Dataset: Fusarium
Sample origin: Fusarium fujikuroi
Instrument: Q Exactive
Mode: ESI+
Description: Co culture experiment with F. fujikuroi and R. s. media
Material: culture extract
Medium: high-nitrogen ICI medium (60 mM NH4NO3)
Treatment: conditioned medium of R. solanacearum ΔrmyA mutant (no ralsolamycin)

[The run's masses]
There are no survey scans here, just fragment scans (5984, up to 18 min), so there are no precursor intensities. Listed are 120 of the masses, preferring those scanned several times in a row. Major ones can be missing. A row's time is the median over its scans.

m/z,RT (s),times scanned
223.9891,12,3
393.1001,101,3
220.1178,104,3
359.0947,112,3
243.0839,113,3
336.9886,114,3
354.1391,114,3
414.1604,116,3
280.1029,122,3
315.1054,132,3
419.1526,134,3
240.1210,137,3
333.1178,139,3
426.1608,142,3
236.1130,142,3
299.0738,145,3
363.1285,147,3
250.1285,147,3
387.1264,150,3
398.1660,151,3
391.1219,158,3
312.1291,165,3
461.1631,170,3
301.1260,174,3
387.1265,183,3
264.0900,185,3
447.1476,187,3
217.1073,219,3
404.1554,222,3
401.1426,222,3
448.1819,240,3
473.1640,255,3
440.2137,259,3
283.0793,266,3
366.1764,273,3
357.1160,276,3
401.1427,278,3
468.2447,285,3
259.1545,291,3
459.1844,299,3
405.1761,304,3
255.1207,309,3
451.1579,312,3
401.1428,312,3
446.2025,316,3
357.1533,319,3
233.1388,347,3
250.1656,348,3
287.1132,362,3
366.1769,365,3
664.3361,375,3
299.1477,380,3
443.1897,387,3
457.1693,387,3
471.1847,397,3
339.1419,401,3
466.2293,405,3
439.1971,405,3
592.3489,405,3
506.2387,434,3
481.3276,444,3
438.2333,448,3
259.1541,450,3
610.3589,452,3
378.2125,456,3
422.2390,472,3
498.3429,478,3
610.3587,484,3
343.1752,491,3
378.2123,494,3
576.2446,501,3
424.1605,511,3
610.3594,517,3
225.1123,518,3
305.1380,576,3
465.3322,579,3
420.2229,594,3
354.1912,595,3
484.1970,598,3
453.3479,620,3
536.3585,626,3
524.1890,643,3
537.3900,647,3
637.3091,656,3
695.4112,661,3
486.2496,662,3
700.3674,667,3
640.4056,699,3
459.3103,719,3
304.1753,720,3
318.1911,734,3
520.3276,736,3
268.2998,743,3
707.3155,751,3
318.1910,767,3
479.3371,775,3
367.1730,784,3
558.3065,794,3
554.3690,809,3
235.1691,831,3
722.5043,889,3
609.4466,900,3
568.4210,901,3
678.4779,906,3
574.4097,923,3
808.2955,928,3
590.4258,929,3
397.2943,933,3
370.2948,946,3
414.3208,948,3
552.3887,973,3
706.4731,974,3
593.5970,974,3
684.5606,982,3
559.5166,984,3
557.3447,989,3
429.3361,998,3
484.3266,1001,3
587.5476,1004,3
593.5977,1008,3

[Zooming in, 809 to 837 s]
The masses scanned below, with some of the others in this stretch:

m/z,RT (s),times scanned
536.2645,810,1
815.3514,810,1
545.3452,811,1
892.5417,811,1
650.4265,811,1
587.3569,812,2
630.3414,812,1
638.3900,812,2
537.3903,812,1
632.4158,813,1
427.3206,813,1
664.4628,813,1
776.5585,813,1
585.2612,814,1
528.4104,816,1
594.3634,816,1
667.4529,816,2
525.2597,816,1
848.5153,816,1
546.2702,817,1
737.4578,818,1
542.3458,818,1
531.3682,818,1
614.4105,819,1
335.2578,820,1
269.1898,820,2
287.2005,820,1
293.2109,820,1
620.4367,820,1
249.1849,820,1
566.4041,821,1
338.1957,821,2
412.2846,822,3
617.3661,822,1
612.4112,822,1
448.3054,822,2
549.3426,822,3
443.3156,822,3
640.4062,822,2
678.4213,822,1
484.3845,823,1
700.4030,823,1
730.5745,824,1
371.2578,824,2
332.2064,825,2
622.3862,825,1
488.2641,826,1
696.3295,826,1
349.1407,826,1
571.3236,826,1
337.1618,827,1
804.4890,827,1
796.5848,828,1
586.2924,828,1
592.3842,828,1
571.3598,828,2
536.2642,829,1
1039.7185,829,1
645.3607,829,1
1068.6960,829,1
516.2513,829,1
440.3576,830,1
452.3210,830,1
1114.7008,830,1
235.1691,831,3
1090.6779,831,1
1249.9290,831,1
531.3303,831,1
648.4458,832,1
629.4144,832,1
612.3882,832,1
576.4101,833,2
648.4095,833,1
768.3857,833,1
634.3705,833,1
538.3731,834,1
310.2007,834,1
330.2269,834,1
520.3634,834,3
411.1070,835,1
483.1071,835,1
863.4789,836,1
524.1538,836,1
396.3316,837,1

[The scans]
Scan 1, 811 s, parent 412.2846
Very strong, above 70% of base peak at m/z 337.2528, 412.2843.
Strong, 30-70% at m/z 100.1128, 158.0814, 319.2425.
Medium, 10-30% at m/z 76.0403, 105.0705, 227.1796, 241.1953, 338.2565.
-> Tentative composition C26H38NO3+. Confidence 0.72.
Peak formulas, by exact mass: 76.0403 C2H6NO2+ | 100.1128 C6H14N+ | 105.0705 C8H9+ | 158.0814 C7H12NO3+ | 227.1796 C17H23+ | 241.1953 C18H25+ | 319.2425 C24H31+ | 337.2528 C24H33O+ | 412.2843 C26H38NO3+ precursor

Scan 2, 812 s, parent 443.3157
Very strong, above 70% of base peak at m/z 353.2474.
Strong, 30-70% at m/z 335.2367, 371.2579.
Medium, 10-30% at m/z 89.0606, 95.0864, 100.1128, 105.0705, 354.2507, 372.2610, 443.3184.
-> Ion formula C28H43O4+; adduct and structure open. Confidence 0.94. Class: Steroids and steroid derivatives.
Peak formulas, by exact mass: 95.0864 C7H11+ | 105.0705 C8H9+ | 353.2474 C24H33O2+ | 371.2579 C24H35O3+ | 443.3184 C28H43O4+ precursor

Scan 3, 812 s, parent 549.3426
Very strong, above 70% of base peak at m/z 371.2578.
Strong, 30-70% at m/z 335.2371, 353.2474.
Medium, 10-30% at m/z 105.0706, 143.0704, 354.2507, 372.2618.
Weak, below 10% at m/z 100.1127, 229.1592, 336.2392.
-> C31H49O8+; most likely C31H48O8 as [M+H]+. No structure assigned. Confidence 0.85.
Peak formulas, by exact mass: 105.0706 C8H9+ | 229.1592 C16H21O+ | 353.2474 C24H33O2+ | 371.2578 C24H35O3+

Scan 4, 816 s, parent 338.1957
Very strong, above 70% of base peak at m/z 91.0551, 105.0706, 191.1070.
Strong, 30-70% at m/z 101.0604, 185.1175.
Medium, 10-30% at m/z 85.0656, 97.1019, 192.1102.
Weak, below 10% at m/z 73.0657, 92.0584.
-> C18H28NO5+; most likely C18H24O5 as [M+NH4]+. No structure assigned. Confidence 0.96.
Peak formulas, by exact mass: 73.0657 C4H9O+ | 85.0656 C5H9O+ | 91.0551 C7H7+ | 97.1019 C7H13+ | 101.0604 C5H9O2+ | 105.0706 C8H9+ | 185.1175 C10H17O3+ | 191.1070 C12H15O2+

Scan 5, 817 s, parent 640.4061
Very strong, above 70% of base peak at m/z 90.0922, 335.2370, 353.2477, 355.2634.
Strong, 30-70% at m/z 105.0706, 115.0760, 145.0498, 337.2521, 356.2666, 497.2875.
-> By mass alone: 105.0706 C8H9+, 90.0922 C4H12NO+.

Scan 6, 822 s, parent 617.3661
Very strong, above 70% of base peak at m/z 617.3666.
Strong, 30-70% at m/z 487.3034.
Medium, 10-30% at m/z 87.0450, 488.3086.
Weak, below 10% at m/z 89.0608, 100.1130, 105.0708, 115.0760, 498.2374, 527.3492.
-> By mass alone: 105.0708 C8H9+, 100.1130 C6H14N+, 89.0608 C4H9O2+, 87.0450 C4H7O2+.

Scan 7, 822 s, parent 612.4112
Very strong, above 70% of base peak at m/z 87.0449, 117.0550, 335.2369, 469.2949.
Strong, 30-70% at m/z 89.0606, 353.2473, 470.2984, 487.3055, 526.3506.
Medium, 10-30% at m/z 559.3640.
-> Tentative composition C33H58NO9+. Confidence 0.53.
Peak formulas, by exact mass: 87.0449 C4H7O2+ | 117.0550 C5H9O3+ | 335.2369 C24H31O+ | 526.3506 C29H50O8+• | 559.3640 C33H51O7+

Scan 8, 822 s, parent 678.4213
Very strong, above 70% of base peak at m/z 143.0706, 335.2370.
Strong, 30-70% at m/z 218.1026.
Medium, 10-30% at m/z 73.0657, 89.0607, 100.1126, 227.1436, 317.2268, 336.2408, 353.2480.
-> By mass alone: 100.1126 C6H14N+, 89.0607 C4H9O2+, 73.0657 C4H9O+. Formula candidates: C37H60NO10+, score 0.38.

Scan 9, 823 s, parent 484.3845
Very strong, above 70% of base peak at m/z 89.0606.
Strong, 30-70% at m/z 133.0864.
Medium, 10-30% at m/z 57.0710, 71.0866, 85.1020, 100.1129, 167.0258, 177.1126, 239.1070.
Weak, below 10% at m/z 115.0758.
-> Tentatively CCCCCCCCCCOCCOCCOCCOCCOCCOCCOCCO or a related isomer (C24H50O8, [M+NH4]+). Confidence 0.51. Class: Organooxygen compounds.
Chance of each structure for C24H50O8 [M+NH4]+: CCCCCCCCCCOCCOCCOCCOCCOCCOCCOCCO (41%) | not listed (59%)
Peak formulas, by exact mass: 57.0710 C4H9+ | 71.0866 C5H11+ | 85.1020 C6H13+ | 89.0606 C4H9O2+ | 115.0758 C6H11O2+ | 133.0864 C6H13O3+ | 177.1126 C8H17O4+

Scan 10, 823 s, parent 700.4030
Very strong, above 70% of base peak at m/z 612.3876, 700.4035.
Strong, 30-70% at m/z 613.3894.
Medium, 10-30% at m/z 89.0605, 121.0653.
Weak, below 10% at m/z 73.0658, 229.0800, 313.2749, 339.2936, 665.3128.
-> By mass alone: 89.0605 C4H9O2+, 73.0658 C4H9O+.

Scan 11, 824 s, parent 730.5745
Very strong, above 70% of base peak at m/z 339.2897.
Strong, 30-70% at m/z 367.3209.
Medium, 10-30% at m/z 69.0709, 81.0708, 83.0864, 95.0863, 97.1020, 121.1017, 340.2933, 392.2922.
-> Ion formula C41H81NO7P+; adduct and structure open. Confidence 1.00. Class: Glycerophospholipids.
Peak formulas, by exact mass: 69.0709 C5H9+ | 81.0708 C6H9+ | 83.0864 C6H11+ | 95.0863 C7H11+ | 97.1020 C7H13+ | 121.1017 C9H13+ | 339.2897 C21H39O3+ | 367.3209 C23H43O3+ | 392.2922 C20H43NO4P+

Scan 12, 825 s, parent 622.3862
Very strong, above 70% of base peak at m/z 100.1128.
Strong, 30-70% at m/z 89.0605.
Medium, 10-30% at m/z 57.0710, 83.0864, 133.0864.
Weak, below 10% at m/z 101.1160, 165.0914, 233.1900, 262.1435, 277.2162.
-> By mass alone: 100.1128 C6H14N+, 89.0605 C4H9O2+, 83.0864 C6H11+, 57.0710 C4H9+.

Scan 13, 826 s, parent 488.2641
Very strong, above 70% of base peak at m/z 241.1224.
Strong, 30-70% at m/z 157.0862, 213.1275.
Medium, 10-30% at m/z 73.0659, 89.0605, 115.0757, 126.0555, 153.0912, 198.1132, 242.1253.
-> C27H38NO7+; most likely C27H37NO7 as [M+H]+. No structure assigned. Confidence 0.81.
Peak formulas, by exact mass: 73.0659 C4H9O+ | 115.0757 C6H11O2+ | 126.0555 C6H8NO2+ | 153.0912 C9H13O2+ | 157.0862 C8H13O3+ | 198.1132 C10H16NO3+ | 213.1275 C15H17O+ | 241.1224 C16H17O2+

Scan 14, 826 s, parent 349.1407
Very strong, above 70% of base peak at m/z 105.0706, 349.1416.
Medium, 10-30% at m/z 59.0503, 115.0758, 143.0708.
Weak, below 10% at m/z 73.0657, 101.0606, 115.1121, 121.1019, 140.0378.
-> C20H22NaO4+; most likely C20H22O4 as [M+Na]+. No structure assigned. Confidence 0.72.
Peak formulas, by exact mass: 59.0503 C3H7O+ | 73.0657 C4H9O+ | 101.0606 C5H9O2+ | 105.0706 C8H9+ | 115.0758 C6H11O2+ | 115.1121 C7H15O+ | 121.1019 C9H13+ | 349.1416 C20H22NaO4+ precursor

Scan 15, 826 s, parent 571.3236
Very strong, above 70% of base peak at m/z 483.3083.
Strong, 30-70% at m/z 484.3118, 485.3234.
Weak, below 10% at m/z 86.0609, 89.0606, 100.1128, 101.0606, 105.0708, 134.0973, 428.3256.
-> This mass peaks at the same time as that of scan 3, and together they fit one molecule, C31H48O8, as [M+H]+ there and [M+Na]+ here. So this ion is probably C31H48NaO8+.
Peak formulas, by exact mass: 105.0708 C8H9+ | 483.3083 C28H44NaO5+ | 485.3234 C28H46NaO5+

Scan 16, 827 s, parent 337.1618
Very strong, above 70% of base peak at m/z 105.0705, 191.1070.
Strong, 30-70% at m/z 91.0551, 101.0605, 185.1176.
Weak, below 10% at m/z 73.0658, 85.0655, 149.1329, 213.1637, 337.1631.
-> C16H26NaO6+; most likely C16H26O6 as [M+Na]+. No structure assigned. Another ion of the same compound would help confirm this. Confidence 0.88.
Peak formulas, by exact mass: 73.0658 C4H9O+ | 85.0655 C5H9O+ | 91.0551 C7H7+ | 101.0605 C5H9O2+ | 105.0705 C8H9+ | 149.1329 C11H17+ | 185.1176 C10H17O3+ | 191.1070 C12H15O2+ | 337.1631 C16H26NaO6+ precursor

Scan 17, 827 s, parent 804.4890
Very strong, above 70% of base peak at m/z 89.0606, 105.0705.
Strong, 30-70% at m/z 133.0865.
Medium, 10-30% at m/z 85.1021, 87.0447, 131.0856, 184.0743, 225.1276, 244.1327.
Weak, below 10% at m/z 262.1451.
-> Tentative composition C44H70NO12+. Confidence 0.76.
Peak formulas, by exact mass: 85.1021 C6H13+ | 87.0447 C4H7O2+ | 105.0705 C8H9+ | 131.0856 C10H11+ | 225.1276 C16H17O+ | 244.1327 C15H18NO2+ | 262.1451 C15H20NO3+

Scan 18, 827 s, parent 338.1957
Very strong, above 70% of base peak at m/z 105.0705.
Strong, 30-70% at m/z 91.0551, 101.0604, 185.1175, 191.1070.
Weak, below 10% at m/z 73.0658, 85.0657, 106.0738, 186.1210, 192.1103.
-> C18H28NO5+; most likely C18H24O5 as [M+NH4]+. No structure assigned. Confidence 0.97.
Peak formulas, by exact mass: 73.0658 C4H9O+ | 85.0657 C5H9O+ | 91.0551 C7H7+ | 101.0604 C5H9O2+ | 105.0705 C8H9+ | 185.1175 C10H17O3+ | 191.1070 C12H15O2+

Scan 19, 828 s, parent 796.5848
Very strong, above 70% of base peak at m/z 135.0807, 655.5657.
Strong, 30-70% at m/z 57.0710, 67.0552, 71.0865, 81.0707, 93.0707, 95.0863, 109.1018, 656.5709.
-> phosphatidylethanolamine; PE 40:4; C45H82NO8P; [M+H]+.
Peak formulas, by exact mass: 57.0710 C4H9+ | 67.0552 C5H7+ | 71.0865 C5H11+ | 81.0707 C6H9+ | 93.0707 C7H9+ | 95.0863 C7H11+ | 109.1018 C8H13+ | 135.0807 C9H11O+ | 655.5657 C43H75O4+

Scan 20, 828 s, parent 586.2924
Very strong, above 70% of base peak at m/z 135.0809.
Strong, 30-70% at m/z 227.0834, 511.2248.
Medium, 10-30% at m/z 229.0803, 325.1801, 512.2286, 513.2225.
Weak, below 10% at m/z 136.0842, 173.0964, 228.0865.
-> C33H45ClNO6+; most likely C33H41ClO6 as [M+NH4]+. No structure assigned. Confidence 0.79. Class: Benzene and substituted derivatives.
Peak formulas, by exact mass: 135.0809 C9H11O+ | 173.0964 C12H13O+ | 227.0834 C12H16ClO2+ | 511.2248 C30H36ClO5+

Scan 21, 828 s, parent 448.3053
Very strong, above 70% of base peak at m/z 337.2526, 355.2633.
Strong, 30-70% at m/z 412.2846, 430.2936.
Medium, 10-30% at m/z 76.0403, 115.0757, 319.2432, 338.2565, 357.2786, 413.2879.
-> C26H42NO5+; most likely C26H41NO5 as [M+H]+. No structure assigned. Confidence 0.78. Class: Steroids and steroid derivatives.
Chance of each structure for C26H41NO5 [M+H]+: CC(CCC(=O)NCC(=O)O)C1CCC2C3CCC4CC(=O)CCC4(C)C3CC(O)C12C (in silico) (10%) | not listed (90%)
Peak formulas, by exact mass: 76.0403 C2H6NO2+ | 115.0757 C6H11O2+ | 319.2432 C24H31+ | 337.2526 C24H33O+ | 355.2633 C24H35O2+ | 357.2786 C24H37O2+ | 412.2846 C26H38NO3+

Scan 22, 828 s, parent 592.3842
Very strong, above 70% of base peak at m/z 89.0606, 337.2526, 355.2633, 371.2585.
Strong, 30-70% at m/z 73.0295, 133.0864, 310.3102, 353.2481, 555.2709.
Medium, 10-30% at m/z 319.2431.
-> C33H54NO8+; most likely C33H53NO8 as [M+H]+. No structure assigned. Confidence 0.87. Class: Steroids and steroid derivatives. This scan alone may not settle the call.
Peak formulas, by exact mass: 73.0295 C3H5O2+ | 310.3102 C20H40NO+ | 319.2431 C24H31+ | 337.2526 C24H33O+ | 353.2481 C24H33O2+ | 355.2633 C24H35O2+ | 371.2585 C24H35O3+

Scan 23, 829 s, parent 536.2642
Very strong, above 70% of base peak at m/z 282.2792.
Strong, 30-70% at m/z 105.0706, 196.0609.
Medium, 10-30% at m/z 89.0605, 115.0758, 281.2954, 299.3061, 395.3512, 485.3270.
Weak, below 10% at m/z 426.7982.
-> Tentative composition C26H43NNaO7S+. This spectrum alone may not be enough to confirm it. Confidence 0.61.
Peak formulas, by exact mass: 105.0706 C8H9+ | 115.0758 C6H11O2+ | 196.0609 C9H10NO4+ | 282.2792 C18H36NO+

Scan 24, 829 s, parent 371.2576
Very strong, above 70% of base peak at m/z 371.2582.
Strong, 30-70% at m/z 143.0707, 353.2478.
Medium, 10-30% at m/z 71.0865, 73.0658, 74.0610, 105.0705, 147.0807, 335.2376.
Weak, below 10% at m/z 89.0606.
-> Ion formula C24H35O3+; adduct and structure open. Confidence 1.00.
Peak formulas, by exact mass: 71.0865 C5H11+ | 73.0658 C4H9O+ | 105.0705 C8H9+ | 147.0807 C10H11O+ | 335.2376 C24H31O+ | 353.2478 C24H33O2+ | 371.2582 C24H35O3+ precursor

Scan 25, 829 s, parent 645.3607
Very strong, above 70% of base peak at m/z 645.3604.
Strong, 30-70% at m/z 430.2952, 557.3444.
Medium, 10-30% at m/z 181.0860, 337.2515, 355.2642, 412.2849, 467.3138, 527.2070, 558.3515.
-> Unknown.

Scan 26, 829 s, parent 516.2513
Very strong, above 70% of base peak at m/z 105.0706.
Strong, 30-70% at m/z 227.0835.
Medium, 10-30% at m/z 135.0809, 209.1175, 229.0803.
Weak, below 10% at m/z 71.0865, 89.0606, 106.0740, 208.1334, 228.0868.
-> Tentative composition C29H39ClNO5+. Confidence 0.65.
Peak formulas, by exact mass: 71.0865 C5H11+ | 105.0706 C8H9+ | 135.0809 C9H11O+ | 208.1334 C12H18NO2+ | 209.1175 C12H17O3+ | 227.0835 C12H16ClO2+

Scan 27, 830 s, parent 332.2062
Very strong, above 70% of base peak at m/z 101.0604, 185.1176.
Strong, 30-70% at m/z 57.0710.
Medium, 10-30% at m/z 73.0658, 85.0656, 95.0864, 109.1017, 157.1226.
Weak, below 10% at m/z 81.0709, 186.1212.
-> Comes out with scan 16, and together they fit one molecule, C16H26O6, as [M+Na]+ there and [M+NH4]+ here. That would make the ion C16H30NO6+.
Peak formulas, by exact mass: 57.0710 C4H9+ | 73.0658 C4H9O+ | 81.0709 C6H9+ | 85.0656 C5H9O+ | 95.0864 C7H11+ | 101.0604 C5H9O2+ | 109.1017 C8H13+ | 157.1226 C9H17O2+ | 185.1176 C10H17O3+

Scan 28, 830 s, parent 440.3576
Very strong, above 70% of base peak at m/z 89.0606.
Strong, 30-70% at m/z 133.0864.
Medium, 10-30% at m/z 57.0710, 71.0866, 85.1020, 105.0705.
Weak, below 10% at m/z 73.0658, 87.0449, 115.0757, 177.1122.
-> Tentatively CCCCCCCCCCOCCOCCOCCOCCOCCOCCO or a related isomer (C22H46O7, [M+NH4]+). Confidence 0.61. Class: Organooxygen compounds.
Peak formulas, by exact mass: 57.0710 C4H9+ | 71.0866 C5H11+ | 73.0658 C4H9O+ | 85.1020 C6H13+ | 87.0449 C4H7O2+ | 89.0606 C4H9O2+ | 105.0705 C8H9+ | 115.0757 C6H11O2+ | 133.0864 C6H13O3+ | 177.1122 C8H17O4+

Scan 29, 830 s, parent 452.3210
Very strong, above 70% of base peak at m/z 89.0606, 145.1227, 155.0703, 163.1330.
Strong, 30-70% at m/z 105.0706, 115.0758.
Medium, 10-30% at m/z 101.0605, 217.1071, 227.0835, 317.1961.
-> [M+NH4]+ of C22H42O8; best candidate, uncertain: Bis[2-(2-butoxyethoxy)ethyl] hexandioate, CCCCOCCOCCOC(=O)CCCCC(=O)OCCOCCOCCCC. Confidence 0.67.
Chance of each structure for C22H42O8 [M+NH4]+: Bis[2-(2-butoxyethoxy)ethyl] hexandioate, CCCCOCCOCCOC(=O)CCCCC(=O)OCCOCCOCCCC (67%) | bis[2-(2-butoxyethoxy)ethyl] 2-propylpropanedioate, CCCCOCCOCCOC(=O)C(CCC)C(=O)OCCOCCOCCCC (3%) | not listed (30%)
Peak formulas, by exact mass: 89.0606 C4H9O2+ | 101.0605 C5H9O2+ | 105.0706 C8H9+ | 115.0758 C6H11O2+ | 145.1227 C8H17O2+ | 155.0703 C8H11O3+ | 163.1330 C8H19O3+ | 217.1071 C10H17O5+

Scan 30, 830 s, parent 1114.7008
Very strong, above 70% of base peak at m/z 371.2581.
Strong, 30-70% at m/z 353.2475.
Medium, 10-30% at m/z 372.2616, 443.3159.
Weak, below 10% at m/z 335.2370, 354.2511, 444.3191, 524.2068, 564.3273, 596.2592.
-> C62H100NO16+; most likely C31H48O8 as [2M+NH4]+. No structure assigned. Another ion of the same compound would help confirm this. Confidence 0.73.
Peak formulas, by exact mass: 335.2370 C24H31O+ | 353.2475 C24H33O2+ | 371.2581 C24H35O3+ | 443.3159 C28H43O4+

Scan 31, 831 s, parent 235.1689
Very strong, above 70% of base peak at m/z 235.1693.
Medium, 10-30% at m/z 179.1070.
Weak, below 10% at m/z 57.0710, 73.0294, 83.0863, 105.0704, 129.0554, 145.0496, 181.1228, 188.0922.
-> C15H23O2+; most likely C15H22O2 as [M+H]+. No structure assigned. Confidence 1.00.
Chance of each structure for C15H22O2 [M+H]+: 3,5-Ditert-butyl-4-hydroxybenzaldehyde, CC(C)(C)c1cc(C=O)cc(C(C)(C)C)c1O (45%) | 3,5-Di-tert-butylsalicylaldehyde, CC(C)(C)c1cc(C=O)c(O)c(C(C)(C)C)c1 (3%) | not listed (52%)
Peak formulas, by exact mass: 57.0710 C4H9+ | 73.0294 C3H5O2+ | 83.0863 C6H11+ | 105.0704 C8H9+ | 179.1070 C11H15O2+ | 181.1228 C11H17O2+ | 235.1693 C15H23O2+ precursor

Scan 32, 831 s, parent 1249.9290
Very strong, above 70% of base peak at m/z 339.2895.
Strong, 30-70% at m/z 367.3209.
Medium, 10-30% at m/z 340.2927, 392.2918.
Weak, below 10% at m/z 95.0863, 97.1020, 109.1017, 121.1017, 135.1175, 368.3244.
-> By mass alone: 135.1175 C10H15+, 121.1017 C9H13+, 109.1017 C8H13+, 97.1020 C7H13+, 95.0863 C7H11+.

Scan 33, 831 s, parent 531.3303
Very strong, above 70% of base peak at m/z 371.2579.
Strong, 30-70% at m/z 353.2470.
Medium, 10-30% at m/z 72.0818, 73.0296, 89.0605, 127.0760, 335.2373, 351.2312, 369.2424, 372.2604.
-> Elutes with scan 30, and the two masses fit one molecule, C31H48O8, as [2M+NH4]+ there and [M+H-H2O]+ here. The ion is then C31H47O7+.
Peak formulas, by exact mass: 73.0296 C3H5O2+ | 127.0760 C7H11O2+ | 335.2373 C24H31O+ | 351.2312 C24H31O2+ | 353.2470 C24H33O2+ | 369.2424 C24H33O3+ | 371.2579 C24H35O3+

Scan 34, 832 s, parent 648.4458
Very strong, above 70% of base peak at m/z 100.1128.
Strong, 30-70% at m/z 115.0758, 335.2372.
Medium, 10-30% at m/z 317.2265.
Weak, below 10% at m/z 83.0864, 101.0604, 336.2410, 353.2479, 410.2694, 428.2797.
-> By mass alone: 101.0604 C5H9O2+, 100.1128 C6H14N+, 83.0864 C6H11+. Formula candidates: C37H62NO8+, score 0.41.

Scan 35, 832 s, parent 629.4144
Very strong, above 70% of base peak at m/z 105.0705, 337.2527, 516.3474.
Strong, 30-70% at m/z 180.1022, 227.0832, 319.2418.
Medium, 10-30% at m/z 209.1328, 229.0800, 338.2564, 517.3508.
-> C36H57N2O7+; most likely C36H53NO7 as [M+NH4]+. No structure assigned. Confidence 0.81.
Peak formulas, by exact mass: 105.0705 C8H9+ | 180.1022 C10H14NO2+ | 209.1328 C16H17+ | 227.0832 C13H11N2O2+ | 319.2418 C24H31+ | 337.2527 C24H33O+ | 516.3474 C34H46NO3+

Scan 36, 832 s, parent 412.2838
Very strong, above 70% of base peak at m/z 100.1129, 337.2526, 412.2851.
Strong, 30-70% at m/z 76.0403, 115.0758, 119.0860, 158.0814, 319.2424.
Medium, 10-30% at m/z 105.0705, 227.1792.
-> Tentative composition C26H38NO3+. Confidence 0.72.
Peak formulas, by exact mass: 76.0403 C2H6NO2+ | 100.1129 C6H14N+ | 105.0705 C8H9+ | 115.0758 C6H11O2+ | 119.0860 C9H11+ | 158.0814 C7H12NO3+ | 227.1792 C17H23+ | 319.2424 C24H31+ | 337.2526 C24H33O+ | 412.2851 C26H38NO3+ precursor

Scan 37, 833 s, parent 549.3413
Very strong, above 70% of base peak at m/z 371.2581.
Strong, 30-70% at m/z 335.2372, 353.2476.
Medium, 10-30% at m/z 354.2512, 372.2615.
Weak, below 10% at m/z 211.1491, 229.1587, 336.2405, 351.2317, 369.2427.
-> C31H49O8+; most likely C31H48O8 as [M+H]+. No structure assigned. Confidence 0.84.
Peak formulas, by exact mass: 211.1491 C16H19+ | 229.1587 C16H21O+ | 353.2476 C24H33O2+ | 369.2427 C24H33O3+ | 371.2581 C24H35O3+

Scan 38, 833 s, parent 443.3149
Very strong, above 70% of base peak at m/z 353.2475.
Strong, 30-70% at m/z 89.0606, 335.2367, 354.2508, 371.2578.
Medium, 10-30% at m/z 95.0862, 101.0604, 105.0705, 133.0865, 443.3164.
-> Ion formula C28H43O4+; adduct and structure open. Confidence 0.94. Class: Steroids and steroid derivatives.
Peak formulas, by exact mass: 95.0862 C7H11+ | 101.0604 C5H9O2+ | 105.0705 C8H9+ | 353.2475 C24H33O2+ | 371.2578 C24H35O3+ | 443.3164 C28H43O4+ precursor

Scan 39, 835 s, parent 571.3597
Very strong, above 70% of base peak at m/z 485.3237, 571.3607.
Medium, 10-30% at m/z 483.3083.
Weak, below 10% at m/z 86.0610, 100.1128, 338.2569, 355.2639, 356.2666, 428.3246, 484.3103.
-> C32H52NaO7+; most likely C32H52O7 as [M+Na]+. No structure assigned. This scan alone may not settle the call. Confidence 0.73.
Peak formulas, by exact mass: 483.3083 C28H44NaO5+ | 485.3237 C28H46NaO5+ | 571.3607 C32H52NaO7+ precursor

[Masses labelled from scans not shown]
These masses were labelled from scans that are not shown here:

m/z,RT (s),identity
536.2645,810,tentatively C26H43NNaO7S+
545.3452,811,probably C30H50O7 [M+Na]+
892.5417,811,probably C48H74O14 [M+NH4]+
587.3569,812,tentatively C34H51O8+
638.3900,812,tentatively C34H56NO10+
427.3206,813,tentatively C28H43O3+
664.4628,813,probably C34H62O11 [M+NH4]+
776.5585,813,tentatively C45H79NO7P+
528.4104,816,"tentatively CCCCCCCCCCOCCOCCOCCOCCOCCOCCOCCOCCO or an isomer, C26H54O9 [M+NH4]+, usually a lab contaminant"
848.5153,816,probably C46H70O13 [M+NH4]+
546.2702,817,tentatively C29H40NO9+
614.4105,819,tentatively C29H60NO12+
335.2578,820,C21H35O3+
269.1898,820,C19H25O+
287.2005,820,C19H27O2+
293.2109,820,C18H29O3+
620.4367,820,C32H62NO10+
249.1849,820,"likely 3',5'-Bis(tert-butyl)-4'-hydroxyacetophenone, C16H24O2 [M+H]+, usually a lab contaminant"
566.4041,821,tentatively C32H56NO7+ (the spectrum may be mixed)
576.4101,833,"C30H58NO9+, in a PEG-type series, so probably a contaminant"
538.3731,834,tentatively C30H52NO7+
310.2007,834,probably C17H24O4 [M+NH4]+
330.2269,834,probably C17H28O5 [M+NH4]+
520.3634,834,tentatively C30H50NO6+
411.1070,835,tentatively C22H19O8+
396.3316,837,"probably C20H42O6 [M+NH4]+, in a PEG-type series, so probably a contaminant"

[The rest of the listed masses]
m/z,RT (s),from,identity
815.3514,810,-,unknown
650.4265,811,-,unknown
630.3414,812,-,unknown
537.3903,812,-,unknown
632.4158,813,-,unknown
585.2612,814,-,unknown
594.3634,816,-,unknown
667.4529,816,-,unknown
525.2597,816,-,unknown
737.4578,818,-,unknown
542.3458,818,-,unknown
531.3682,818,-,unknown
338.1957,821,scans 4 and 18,probably C18H24O5 [M+NH4]+
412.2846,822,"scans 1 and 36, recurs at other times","tentatively C26H38NO3+ (perhaps background, or a peak's tail)"
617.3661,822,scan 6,unknown
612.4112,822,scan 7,tentatively C33H58NO9+
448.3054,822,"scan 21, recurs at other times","probably C26H41NO5 [M+H]+ (perhaps background, or a peak's tail)"
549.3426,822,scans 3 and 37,probably C31H48O8 [M+H]+
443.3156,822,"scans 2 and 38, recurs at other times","C28H43O4+ (perhaps background, or a peak's tail)"
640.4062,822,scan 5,unknown
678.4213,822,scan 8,unknown
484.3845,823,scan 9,"tentatively CCCCCCCCCCOCCOCCOCCOCCOCCOCCOCCO or an isomer, C24H50O8 [M+NH4]+, usually a lab contaminant"
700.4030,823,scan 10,unknown
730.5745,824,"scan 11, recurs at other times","C41H81NO7P+ (perhaps background, or a peak's tail)"
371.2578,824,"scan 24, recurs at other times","C24H35O3+ (perhaps background, or a peak's tail)"
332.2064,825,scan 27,probably C16H26O6 [M+NH4]+
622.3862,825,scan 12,unknown
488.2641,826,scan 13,probably C27H37NO7 [M+H]+
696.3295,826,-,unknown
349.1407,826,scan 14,probably C20H22O4 [M+Na]+
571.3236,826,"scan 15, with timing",probably [M+Na]+ of the molecule that gives 549.3426 (C31H48O8)
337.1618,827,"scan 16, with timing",probably [M+Na]+ of the molecule that gives 332.2064 (C16H26O6)
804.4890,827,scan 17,tentatively C44H70NO12+
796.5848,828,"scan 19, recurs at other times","PE 40:4, C45H82NO8P [M+H]+ (perhaps background, or a peak's tail)"
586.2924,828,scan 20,probably C33H41ClO6 [M+NH4]+
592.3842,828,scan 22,probably C33H53NO8 [M+H]+
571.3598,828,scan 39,probably C32H52O7 [M+Na]+
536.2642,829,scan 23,tentatively C26H43NNaO7S+
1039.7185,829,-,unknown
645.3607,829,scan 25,unknown
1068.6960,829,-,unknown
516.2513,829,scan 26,tentatively C29H39ClNO5+
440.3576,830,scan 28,"tentatively CCCCCCCCCCOCCOCCOCCOCCOCCOCCO or an isomer, C22H46O7 [M+NH4]+, usually a lab contaminant"
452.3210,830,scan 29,"tentatively Bis[2-(2-butoxyethoxy)ethyl] hexandioate, C22H42O8 [M+NH4]+, usually a lab contaminant"
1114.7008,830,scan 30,probably C31H48O8 [2M+NH4]+
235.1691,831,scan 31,probably C15H22O2 [M+H]+
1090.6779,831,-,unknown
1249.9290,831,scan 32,unknown
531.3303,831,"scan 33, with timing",probably [M+H-H2O]+ of the molecule that gives 1114.7008 (C31H48O8)
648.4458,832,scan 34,unknown
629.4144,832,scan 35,probably C36H53NO7 [M+NH4]+
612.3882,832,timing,probably [M+H]+ of the molecule that gives 629.4144 (C36H53NO7)
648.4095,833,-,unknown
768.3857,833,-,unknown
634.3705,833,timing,probably [M+Na]+ of the molecule that gives 629.4144 (C36H53NO7)
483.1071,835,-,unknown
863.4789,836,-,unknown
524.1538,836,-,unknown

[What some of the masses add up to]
- At 822 s, 2 masses probably come from one molecule, C31H48O8: 549.3426 [M+H]+ and 571.3236 [M+Na]+.
- At 825 s, 2 masses probably come from one molecule, C16H26O6: 332.2064 [M+NH4]+ and 337.1618 [M+Na]+.
- At 830 s, 2 masses probably come from one molecule, C31H48O8: 1114.7008 [2M+NH4]+ and 531.3303 [M+H-H2O]+.
- At 832 s, 3 masses probably come from one molecule, C36H53NO7: 629.4144 [M+NH4]+, 612.3882 [M+H]+ and 634.3705 [M+Na]+.